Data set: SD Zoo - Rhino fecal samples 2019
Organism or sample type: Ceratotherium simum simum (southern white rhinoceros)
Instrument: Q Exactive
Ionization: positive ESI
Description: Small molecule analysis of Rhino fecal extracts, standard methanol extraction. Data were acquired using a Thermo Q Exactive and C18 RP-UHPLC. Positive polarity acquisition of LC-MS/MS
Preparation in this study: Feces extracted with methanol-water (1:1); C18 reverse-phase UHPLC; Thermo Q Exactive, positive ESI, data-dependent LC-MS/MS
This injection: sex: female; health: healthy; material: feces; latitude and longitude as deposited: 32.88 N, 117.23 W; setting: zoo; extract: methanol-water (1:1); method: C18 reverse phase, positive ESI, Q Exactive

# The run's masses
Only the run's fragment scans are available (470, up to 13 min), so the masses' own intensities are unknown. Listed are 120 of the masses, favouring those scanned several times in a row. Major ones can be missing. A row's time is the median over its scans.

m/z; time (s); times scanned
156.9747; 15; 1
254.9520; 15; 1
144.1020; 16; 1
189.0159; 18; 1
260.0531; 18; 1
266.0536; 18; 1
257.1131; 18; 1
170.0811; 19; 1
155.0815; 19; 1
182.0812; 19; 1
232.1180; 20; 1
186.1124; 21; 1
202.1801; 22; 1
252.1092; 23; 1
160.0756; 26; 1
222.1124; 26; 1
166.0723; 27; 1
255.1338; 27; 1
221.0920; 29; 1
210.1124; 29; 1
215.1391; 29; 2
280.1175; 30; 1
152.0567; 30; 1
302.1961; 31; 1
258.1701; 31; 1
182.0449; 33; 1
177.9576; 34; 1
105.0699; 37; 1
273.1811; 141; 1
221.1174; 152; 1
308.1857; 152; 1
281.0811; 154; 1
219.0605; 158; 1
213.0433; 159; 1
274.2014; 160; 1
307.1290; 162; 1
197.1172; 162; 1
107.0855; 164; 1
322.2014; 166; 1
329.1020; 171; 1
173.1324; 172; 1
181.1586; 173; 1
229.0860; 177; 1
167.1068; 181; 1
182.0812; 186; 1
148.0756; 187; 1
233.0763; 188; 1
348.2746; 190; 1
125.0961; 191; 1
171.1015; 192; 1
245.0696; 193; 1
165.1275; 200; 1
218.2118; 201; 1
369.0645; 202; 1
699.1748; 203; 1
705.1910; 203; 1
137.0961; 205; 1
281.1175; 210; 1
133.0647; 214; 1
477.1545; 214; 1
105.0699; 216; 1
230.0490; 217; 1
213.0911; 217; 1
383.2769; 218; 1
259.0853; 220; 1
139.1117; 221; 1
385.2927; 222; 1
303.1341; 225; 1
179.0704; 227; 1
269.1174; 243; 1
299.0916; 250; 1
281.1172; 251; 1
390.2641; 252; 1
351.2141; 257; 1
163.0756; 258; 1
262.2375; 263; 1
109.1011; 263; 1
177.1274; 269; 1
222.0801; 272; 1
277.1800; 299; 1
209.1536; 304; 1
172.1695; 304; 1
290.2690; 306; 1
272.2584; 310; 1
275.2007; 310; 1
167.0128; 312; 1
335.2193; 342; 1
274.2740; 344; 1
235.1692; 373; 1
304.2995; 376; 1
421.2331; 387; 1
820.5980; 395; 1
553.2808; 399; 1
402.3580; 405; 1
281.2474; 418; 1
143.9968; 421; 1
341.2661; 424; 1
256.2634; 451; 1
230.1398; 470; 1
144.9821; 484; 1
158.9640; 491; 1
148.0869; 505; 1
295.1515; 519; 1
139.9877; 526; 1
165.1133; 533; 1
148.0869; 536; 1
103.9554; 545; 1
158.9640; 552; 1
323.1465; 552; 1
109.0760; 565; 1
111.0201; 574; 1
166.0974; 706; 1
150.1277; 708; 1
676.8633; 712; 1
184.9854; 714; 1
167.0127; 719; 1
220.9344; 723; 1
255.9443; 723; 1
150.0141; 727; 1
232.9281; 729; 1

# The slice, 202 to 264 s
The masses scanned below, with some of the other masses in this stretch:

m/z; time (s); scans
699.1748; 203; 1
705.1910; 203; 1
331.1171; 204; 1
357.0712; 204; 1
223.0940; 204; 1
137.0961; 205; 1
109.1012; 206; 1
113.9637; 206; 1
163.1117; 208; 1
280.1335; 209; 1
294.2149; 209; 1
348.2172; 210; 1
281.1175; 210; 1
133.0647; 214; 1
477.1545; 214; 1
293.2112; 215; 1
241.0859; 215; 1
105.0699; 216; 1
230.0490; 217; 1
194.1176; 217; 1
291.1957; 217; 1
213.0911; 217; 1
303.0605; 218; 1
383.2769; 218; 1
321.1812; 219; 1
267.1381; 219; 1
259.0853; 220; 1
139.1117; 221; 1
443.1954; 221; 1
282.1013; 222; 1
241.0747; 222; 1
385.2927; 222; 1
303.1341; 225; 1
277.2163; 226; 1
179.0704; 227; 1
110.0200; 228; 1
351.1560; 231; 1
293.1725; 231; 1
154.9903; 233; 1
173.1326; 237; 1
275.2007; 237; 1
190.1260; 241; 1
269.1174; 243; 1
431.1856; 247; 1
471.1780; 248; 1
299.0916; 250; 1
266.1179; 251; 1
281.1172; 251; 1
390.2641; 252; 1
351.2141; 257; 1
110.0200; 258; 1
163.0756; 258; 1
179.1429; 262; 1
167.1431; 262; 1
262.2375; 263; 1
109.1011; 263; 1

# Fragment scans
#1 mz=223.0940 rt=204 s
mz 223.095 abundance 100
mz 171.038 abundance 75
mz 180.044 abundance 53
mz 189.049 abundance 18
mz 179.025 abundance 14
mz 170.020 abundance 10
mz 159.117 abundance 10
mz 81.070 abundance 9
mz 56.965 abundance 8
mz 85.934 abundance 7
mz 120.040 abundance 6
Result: Composition C10H16NaO4+; not identified further. Another ion of the same compound would help confirm this. Much of the strong signal is not assigned to this ion.

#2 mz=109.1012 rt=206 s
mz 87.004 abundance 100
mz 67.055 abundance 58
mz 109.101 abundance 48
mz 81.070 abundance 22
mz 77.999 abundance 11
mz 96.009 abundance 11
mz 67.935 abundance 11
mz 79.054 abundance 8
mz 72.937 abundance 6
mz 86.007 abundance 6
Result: Composition C8H13+; not identified further. This scan alone may not settle the call.

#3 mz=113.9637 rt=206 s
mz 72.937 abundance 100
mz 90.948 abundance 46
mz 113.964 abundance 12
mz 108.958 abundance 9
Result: Probably not a sample metabolite as such: iron adduct ion, FeC2H4NO+.

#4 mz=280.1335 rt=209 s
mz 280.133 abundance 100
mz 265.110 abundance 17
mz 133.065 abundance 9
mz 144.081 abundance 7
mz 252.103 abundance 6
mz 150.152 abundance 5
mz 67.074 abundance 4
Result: Ion formula probably C18H18NO2+.
Peaks: 280.133 C18H18NO2+ precursor; 265.110 C17H15NO2+•; 252.103 C16H14NO2+ loss of C2H4; 144.081 C10H10N+ loss of C8H8O2; 133.065 C9H9O+ loss of C9H9NO

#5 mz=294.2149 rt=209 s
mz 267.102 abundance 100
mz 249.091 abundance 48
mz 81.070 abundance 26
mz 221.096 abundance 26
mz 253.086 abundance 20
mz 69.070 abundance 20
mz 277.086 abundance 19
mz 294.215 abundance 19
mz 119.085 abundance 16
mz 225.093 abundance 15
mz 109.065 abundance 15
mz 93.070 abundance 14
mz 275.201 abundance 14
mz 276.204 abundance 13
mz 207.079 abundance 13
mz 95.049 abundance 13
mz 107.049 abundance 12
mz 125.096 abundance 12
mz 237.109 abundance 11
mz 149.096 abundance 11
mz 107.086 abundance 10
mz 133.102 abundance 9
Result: Ion formula probably C18H29O3+. What was isolated is the M+1 isotope of that ion.

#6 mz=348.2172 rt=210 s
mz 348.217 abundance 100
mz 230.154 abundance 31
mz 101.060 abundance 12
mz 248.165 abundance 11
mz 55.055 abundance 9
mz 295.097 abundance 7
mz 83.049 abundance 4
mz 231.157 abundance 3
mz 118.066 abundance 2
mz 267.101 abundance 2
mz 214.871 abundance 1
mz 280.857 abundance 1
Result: Ion formula probably C20H30NO4+.
Peaks: 348.217 C20H30NO4+ precursor; 248.165 C15H22NO2+ loss of C5H8O2; 230.154 C15H20NO+ loss of C5H10O3; 118.066 C8H8N+; 101.060 C5H9O2+; 83.049 C5H7O+; 55.055 C4H7+
Structure candidates for C20H30NO4 [M]+, most likely first: 13% O=C(O)CCCCCCCC=Cc1cccc[n+]1CCCCC(=O)O (in silico); 4% O=C(O)CCCCCCCC=Cc1ccc[n+](CCCCC(=O)O)c1 (in silico); 83% something else

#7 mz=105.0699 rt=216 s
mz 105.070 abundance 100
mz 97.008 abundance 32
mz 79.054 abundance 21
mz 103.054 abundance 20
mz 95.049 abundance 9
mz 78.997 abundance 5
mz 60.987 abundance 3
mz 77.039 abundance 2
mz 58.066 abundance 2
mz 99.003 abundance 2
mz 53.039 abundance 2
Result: Composition C8H9+; not identified further.

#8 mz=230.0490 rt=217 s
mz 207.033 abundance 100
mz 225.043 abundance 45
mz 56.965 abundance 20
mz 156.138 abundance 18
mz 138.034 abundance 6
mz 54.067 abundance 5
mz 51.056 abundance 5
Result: Likely siloxane background ion.

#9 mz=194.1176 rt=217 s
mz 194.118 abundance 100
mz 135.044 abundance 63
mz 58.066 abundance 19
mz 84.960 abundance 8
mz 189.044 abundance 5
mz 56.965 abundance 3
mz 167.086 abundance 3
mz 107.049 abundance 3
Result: [M]+ of C11H16NO2; best candidate, uncertain: (4-carboxyphenyl)methyl-trimethylazanium, C[N+](C)(C)Cc1ccc(C(=O)O)cc1.
Peaks: 194.118 C11H16NO2+ precursor; 135.044 C8H7O2+ loss of C3H9N; 107.049 C7H7O+ loss of C4H9NO; 58.066 C3H8N+ loss of C8H8O2
Structure candidates for C11H16NO2 [M]+, most likely first: 56% (4-carboxyphenyl)methyl-trimethylazanium, C[N+](C)(C)Cc1ccc(C(=O)O)cc1; 6% (3-carboxyphenyl)methyl-trimethylazanium, C[N+](C)(C)Cc1cccc(C(=O)O)c1; 38% something else

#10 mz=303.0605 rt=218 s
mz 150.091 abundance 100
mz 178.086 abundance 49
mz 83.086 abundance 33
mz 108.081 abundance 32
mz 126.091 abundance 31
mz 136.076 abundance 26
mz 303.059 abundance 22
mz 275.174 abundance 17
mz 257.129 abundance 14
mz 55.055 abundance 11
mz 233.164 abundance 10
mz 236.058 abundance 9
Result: Low-mass fragments fit 136.076 C8H10NO+, 108.081 C7H10N+, 83.086 C6H11+.

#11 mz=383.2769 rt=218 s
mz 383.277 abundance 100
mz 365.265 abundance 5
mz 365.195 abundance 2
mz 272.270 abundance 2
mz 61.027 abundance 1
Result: Ion formula probably C20H40NaO5+. This scan alone may not settle the call.

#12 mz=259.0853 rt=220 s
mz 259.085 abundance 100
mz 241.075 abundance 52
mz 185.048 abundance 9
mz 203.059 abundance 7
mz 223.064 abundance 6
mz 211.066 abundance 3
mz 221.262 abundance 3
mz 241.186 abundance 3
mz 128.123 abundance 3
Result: Likely metal adduct ion.

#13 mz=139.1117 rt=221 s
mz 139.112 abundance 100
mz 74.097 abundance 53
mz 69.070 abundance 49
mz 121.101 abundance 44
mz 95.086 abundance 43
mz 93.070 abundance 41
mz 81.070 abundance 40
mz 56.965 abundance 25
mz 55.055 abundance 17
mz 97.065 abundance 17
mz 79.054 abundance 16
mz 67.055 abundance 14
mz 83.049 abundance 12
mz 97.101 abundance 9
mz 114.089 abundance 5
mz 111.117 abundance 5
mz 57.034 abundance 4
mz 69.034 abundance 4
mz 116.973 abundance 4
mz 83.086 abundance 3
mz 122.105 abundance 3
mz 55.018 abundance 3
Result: Composition C9H15O+; not identified further.
Peaks: 139.112 C9H15O+ precursor; 121.101 C9H13+ loss of H2O; 111.117 C8H15+ loss of CO; 97.101 C7H13+ loss of C2H2O; 97.065 C6H9O+ loss of C3H6; 95.086 C7H11+ loss of C2H4O; 93.070 C7H9+ loss of C2H6O; 83.086 C6H11+ loss of C3H4O; 83.049 C5H7O+ loss of C4H8; 81.070 C6H9+ loss of C3H6O; 79.054 C6H7+ loss of C3H8O; 69.070 C5H9+ loss of C4H6O; 69.034 C4H5O+ loss of C5H10; 67.055 C5H7+ loss of C4H8O; 57.034 C3H5O+ loss of C6H10; 55.055 C4H7+ loss of C5H8O; 55.018 C3H3O+ loss of C6H12
Structure candidates, most likely first: 10% Trans,cis-2,6-Nonadienal, CCC=CCCC=CC=O as [M+H]+; 5% 4-Hydroxynonenal, CCCCCC(O)C=CC=O as [M+H-H2O]+; 3% 2-prop-2-enylcyclohexan-1-one, C=CCC1CCCCC1=O as [M+H]+; 82% something else

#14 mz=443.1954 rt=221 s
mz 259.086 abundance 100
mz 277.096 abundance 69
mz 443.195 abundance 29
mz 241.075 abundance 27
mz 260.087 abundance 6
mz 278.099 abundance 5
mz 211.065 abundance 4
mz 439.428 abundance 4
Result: Candidate ion formulas, none certain: C19H31N4O6S+, score 0.11.

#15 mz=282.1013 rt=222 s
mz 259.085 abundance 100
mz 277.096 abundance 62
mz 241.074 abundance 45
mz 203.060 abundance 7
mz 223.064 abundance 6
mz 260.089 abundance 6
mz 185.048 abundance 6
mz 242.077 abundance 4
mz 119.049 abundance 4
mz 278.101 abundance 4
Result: Likely metal adduct ion.

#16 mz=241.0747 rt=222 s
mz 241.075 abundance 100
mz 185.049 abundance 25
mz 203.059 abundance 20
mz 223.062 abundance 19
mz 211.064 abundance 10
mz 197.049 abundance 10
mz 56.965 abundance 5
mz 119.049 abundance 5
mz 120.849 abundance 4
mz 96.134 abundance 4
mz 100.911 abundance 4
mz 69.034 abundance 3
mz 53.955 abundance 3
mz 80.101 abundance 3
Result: Losses from the precursor: CH2O to 211.064. Low-mass fragments fit 69.034 C4H5O+.

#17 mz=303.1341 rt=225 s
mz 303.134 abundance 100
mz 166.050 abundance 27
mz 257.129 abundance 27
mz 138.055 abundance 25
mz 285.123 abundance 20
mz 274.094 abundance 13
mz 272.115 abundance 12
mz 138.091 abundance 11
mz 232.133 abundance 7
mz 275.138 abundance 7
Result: Likely formula C16H18N2O4 ([M+H]+, ion C16H19N2O4+).
Peaks: 303.134 C16H19N2O4+ precursor; 285.123 C16H17N2O3+ loss of H2O; 275.138 C15H19N2O3+ loss of CO; 274.094 C14H14N2O4+•; 272.115 C15H16N2O3+•; 257.129 C15H17N2O2+ loss of CH2O2; 232.133 C14H18NO2+ loss of C2HNO2; 166.050 C8H8NO3+ loss of C8H11NO; 138.091 C8H12NO+ loss of C8H7NO3; 138.055 C7H8NO2+ loss of C9H11NO2

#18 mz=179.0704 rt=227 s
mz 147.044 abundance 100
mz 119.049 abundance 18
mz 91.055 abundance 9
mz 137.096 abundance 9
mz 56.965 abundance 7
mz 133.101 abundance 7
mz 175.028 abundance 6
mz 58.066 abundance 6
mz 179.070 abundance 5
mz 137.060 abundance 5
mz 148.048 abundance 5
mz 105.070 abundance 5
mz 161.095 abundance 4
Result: [M+H]+ of C10H10O3; best candidate, uncertain: Methyl 4-hydroxycinnamate, COC(=O)C=Cc1ccc(O)cc1.
Peaks: 179.070 C10H11O3+ precursor; 147.044 C9H7O2+ loss of CH4O; 137.060 C8H9O2+ loss of C2H2O; 119.049 C8H7O+ loss of C2H4O2; 105.070 C8H9+ loss of C2H2O3; 91.055 C7H7+ loss of C3H4O3
Structure candidates for C10H10O3 [M+H]+, most likely first: 65% Methyl 4-hydroxycinnamate, COC(=O)C=Cc1ccc(O)cc1; 4% methyl (2E)-3-(3-hydroxyphenyl)acrylate, COC(=O)C=Cc1cccc(O)c1; 31% something else

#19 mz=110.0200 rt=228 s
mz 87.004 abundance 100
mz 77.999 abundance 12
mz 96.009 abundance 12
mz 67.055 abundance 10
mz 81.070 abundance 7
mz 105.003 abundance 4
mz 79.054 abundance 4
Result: Likely inorganic or metal-containing ion. This scan alone may not settle the call.

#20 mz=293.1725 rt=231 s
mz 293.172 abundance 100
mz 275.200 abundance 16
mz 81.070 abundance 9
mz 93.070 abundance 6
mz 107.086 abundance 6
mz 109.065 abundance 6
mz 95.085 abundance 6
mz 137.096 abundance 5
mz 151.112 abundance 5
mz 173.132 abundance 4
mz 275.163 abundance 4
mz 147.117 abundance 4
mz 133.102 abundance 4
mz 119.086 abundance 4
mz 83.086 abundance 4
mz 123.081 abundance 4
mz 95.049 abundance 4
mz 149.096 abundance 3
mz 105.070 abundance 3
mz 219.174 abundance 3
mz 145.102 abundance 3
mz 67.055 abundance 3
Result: Likely formula C15H26O4 ([M+Na]+, ion C15H26NaO4+).
Peaks: 293.172 C15H26NaO4+ precursor; 275.163 C15H24NaO3+ loss of H2O; 219.174 C15H23O+; 173.132 C13H17+; 151.112 C10H15O+ loss of C5H11NaO3; 149.096 C10H13O+; 147.117 C11H15+; 145.102 C11H13+; 137.096 C9H13O+ loss of C6H13NaO3; 133.102 C10H13+; 123.081 C8H11O+ loss of C7H15NaO3; 119.086 C9H11+; 109.065 C7H9O+ loss of C8H17NaO3; 107.086 C8H11+ loss of C7H15NaO4; 105.070 C8H9+; 95.085 C7H11+ loss of C8H15NaO4; 95.049 C6H7O+ loss of C9H19NaO3; 93.070 C7H9+; 83.086 C6H11+; 81.070 C6H9+; 67.055 C5H7+

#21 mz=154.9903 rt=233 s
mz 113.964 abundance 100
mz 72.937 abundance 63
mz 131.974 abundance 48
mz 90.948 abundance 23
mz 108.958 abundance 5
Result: Likely inorganic or metal-containing ion.

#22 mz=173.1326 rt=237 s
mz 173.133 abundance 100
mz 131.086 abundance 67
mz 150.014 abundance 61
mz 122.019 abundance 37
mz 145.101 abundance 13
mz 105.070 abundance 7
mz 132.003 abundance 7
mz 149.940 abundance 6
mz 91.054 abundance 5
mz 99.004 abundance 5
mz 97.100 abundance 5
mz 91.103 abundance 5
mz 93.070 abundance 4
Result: Composition C13H17+; not identified further.

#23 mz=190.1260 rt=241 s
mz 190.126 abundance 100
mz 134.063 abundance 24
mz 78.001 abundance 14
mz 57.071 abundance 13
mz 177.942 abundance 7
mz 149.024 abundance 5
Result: Likely formula C9H19NOS ([M+H]+, ion C9H20NOS+).
Peaks: 190.126 C9H20NOS+ precursor; 134.063 C5H12NOS+ loss of C4H8; 78.001 CH4NOS+ loss of C8H16; 57.071 C4H9+ loss of C5H11NOS

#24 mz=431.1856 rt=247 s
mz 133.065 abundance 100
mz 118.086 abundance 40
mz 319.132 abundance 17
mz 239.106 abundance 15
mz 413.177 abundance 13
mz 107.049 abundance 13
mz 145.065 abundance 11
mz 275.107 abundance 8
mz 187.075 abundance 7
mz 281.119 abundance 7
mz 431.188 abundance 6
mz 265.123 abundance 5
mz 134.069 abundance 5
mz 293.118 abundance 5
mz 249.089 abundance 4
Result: Composition C27H27O5+; not identified further. This scan alone may not settle the call.
Peaks: 431.188 C27H27O5+ precursor; 319.132 C21H19O3+ loss of C6H8O2; 293.118 C19H17O3+ loss of C8H10O2; 275.107 C19H15O2+ loss of C8H12O3; 265.123 C18H17O2+ loss of C9H10O3; 239.106 C16H15O2+ loss of C11H12O3; 187.075 C12H11O2+; 145.065 C10H9O+; 133.065 C9H9O+; 107.049 C7H7O+

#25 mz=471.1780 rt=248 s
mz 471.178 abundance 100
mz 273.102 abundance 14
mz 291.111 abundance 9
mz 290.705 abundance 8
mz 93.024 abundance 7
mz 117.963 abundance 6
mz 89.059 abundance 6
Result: Composition C27H28NaO6+; not identified further. Another ion of the same compound would help confirm this.

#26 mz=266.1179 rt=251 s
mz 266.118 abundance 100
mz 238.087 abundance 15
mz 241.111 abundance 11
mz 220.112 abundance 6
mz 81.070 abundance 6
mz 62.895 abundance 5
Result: Likely formula C17H15NO2 ([M+H]+, ion C17H16NO2+). This scan alone may not settle the call.
Peaks: 266.118 C17H16NO2+ precursor; 238.087 C15H12NO2+ loss of C2H4; 220.112 C16H14N+ loss of CH2O2; 81.070 C6H9+ loss of C11H7NO2

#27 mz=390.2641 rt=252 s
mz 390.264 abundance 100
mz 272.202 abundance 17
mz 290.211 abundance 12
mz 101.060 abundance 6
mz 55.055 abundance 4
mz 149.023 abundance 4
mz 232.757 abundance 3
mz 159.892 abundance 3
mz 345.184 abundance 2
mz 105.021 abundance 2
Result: Composition C23H36NO4+; not identified further. This scan alone may not settle the call.
Peaks: 390.264 C23H36NO4+ precursor; 290.211 C18H28NO2+ loss of C5H8O2; 272.202 C18H26NO+ loss of C5H10O3; 149.023 C8H5O3+; 101.060 C5H9O2+; 55.055 C4H7+

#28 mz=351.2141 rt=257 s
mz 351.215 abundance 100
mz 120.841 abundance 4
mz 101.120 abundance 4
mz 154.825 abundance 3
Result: Ion formula probably C18H32NaO5+. This scan alone may not settle the call.

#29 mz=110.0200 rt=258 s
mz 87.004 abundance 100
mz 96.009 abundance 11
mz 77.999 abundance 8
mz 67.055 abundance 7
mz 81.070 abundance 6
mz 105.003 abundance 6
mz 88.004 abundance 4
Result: Not annotated.

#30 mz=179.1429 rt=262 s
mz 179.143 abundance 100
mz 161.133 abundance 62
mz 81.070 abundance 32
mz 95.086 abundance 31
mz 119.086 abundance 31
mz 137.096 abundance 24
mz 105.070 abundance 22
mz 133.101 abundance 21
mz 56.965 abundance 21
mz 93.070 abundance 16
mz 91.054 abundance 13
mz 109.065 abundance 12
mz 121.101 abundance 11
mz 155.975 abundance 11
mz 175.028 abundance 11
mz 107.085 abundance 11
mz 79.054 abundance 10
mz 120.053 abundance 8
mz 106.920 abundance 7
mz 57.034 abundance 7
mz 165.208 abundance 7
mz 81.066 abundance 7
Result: Likely formula C12H18O ([M+H]+, ion C12H19O+).
Peaks: 179.143 C12H19O+ precursor; 161.133 C12H17+ loss of H2O; 137.096 C9H13O+ loss of C3H6; 133.101 C10H13+ loss of C2H6O; 121.101 C9H13+ loss of C3H6O; 119.086 C9H11+ loss of C3H8O; 109.065 C7H9O+ loss of C5H10; 107.085 C8H11+ loss of C4H8O; 105.070 C8H9+ loss of C4H10O; 95.086 C7H11+ loss of C5H8O; 93.070 C7H9+ loss of C5H10O; 91.054 C7H7+ loss of C5H12O; 81.070 C6H9+ loss of C6H10O; 79.054 C6H7+ loss of C6H12O; 57.034 C3H5O+ loss of C9H14

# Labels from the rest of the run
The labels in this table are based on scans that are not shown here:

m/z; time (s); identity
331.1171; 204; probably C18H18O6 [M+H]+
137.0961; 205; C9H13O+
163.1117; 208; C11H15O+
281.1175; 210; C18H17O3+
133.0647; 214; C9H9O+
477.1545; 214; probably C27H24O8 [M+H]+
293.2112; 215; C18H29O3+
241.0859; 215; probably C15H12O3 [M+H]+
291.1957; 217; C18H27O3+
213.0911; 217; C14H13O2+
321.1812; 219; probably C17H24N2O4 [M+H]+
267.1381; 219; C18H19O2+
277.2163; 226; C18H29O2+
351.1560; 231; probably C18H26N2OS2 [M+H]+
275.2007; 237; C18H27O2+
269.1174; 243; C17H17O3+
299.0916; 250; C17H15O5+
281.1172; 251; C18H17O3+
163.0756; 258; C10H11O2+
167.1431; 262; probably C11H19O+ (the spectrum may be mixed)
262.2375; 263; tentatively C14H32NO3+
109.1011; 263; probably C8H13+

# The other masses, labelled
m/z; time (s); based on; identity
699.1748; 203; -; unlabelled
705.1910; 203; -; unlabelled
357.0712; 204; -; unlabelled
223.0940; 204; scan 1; probably C10H16NaO4+ (the spectrum may be mixed)
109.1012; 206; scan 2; probably C8H13+
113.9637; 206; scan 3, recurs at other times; probably an iron adduct ion (perhaps background, or a peak's tail)
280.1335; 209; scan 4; tentatively C18H18NO2+
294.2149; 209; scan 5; perhaps an isotope peak of C18H29O3+
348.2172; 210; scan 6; tentatively C20H30NO4+
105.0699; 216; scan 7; probably C8H9+
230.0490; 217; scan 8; probably a siloxane background ion
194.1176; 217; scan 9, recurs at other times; tentatively (4-carboxyphenyl)methyl-trimethylazanium, C11H16NO2 [M]+, usually a lab contaminant (perhaps background, or a peak's tail)
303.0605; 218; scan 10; unlabelled
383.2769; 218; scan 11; tentatively C20H40NaO5+
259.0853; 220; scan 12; probably a metal adduct ion
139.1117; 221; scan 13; C9H15O+
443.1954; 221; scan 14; unlabelled
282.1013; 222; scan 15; probably a metal adduct ion
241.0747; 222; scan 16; unlabelled
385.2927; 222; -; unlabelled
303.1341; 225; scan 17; probably C16H18N2O4 [M+H]+
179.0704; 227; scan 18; tentatively Methyl 4-hydroxycinnamate, C10H10O3 [M+H]+
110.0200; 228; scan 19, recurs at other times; probably an inorganic or metal-containing ion (perhaps background, or a peak's tail)
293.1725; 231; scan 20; probably C15H26O4 [M+Na]+
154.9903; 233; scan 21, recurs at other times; probably an inorganic or metal-containing ion (perhaps background, or a peak's tail)
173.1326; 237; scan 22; probably C13H17+
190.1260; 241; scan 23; probably C9H19NOS [M+H]+
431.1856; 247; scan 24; probably C27H27O5+
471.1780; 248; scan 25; probably C27H28NaO6+
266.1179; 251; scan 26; probably C17H15NO2 [M+H]+
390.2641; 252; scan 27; probably C23H36NO4+
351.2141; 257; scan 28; tentatively C18H32NaO5+
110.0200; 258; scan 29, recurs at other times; unlabelled (perhaps background, or a peak's tail)
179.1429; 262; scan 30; probably C12H18O [M+H]+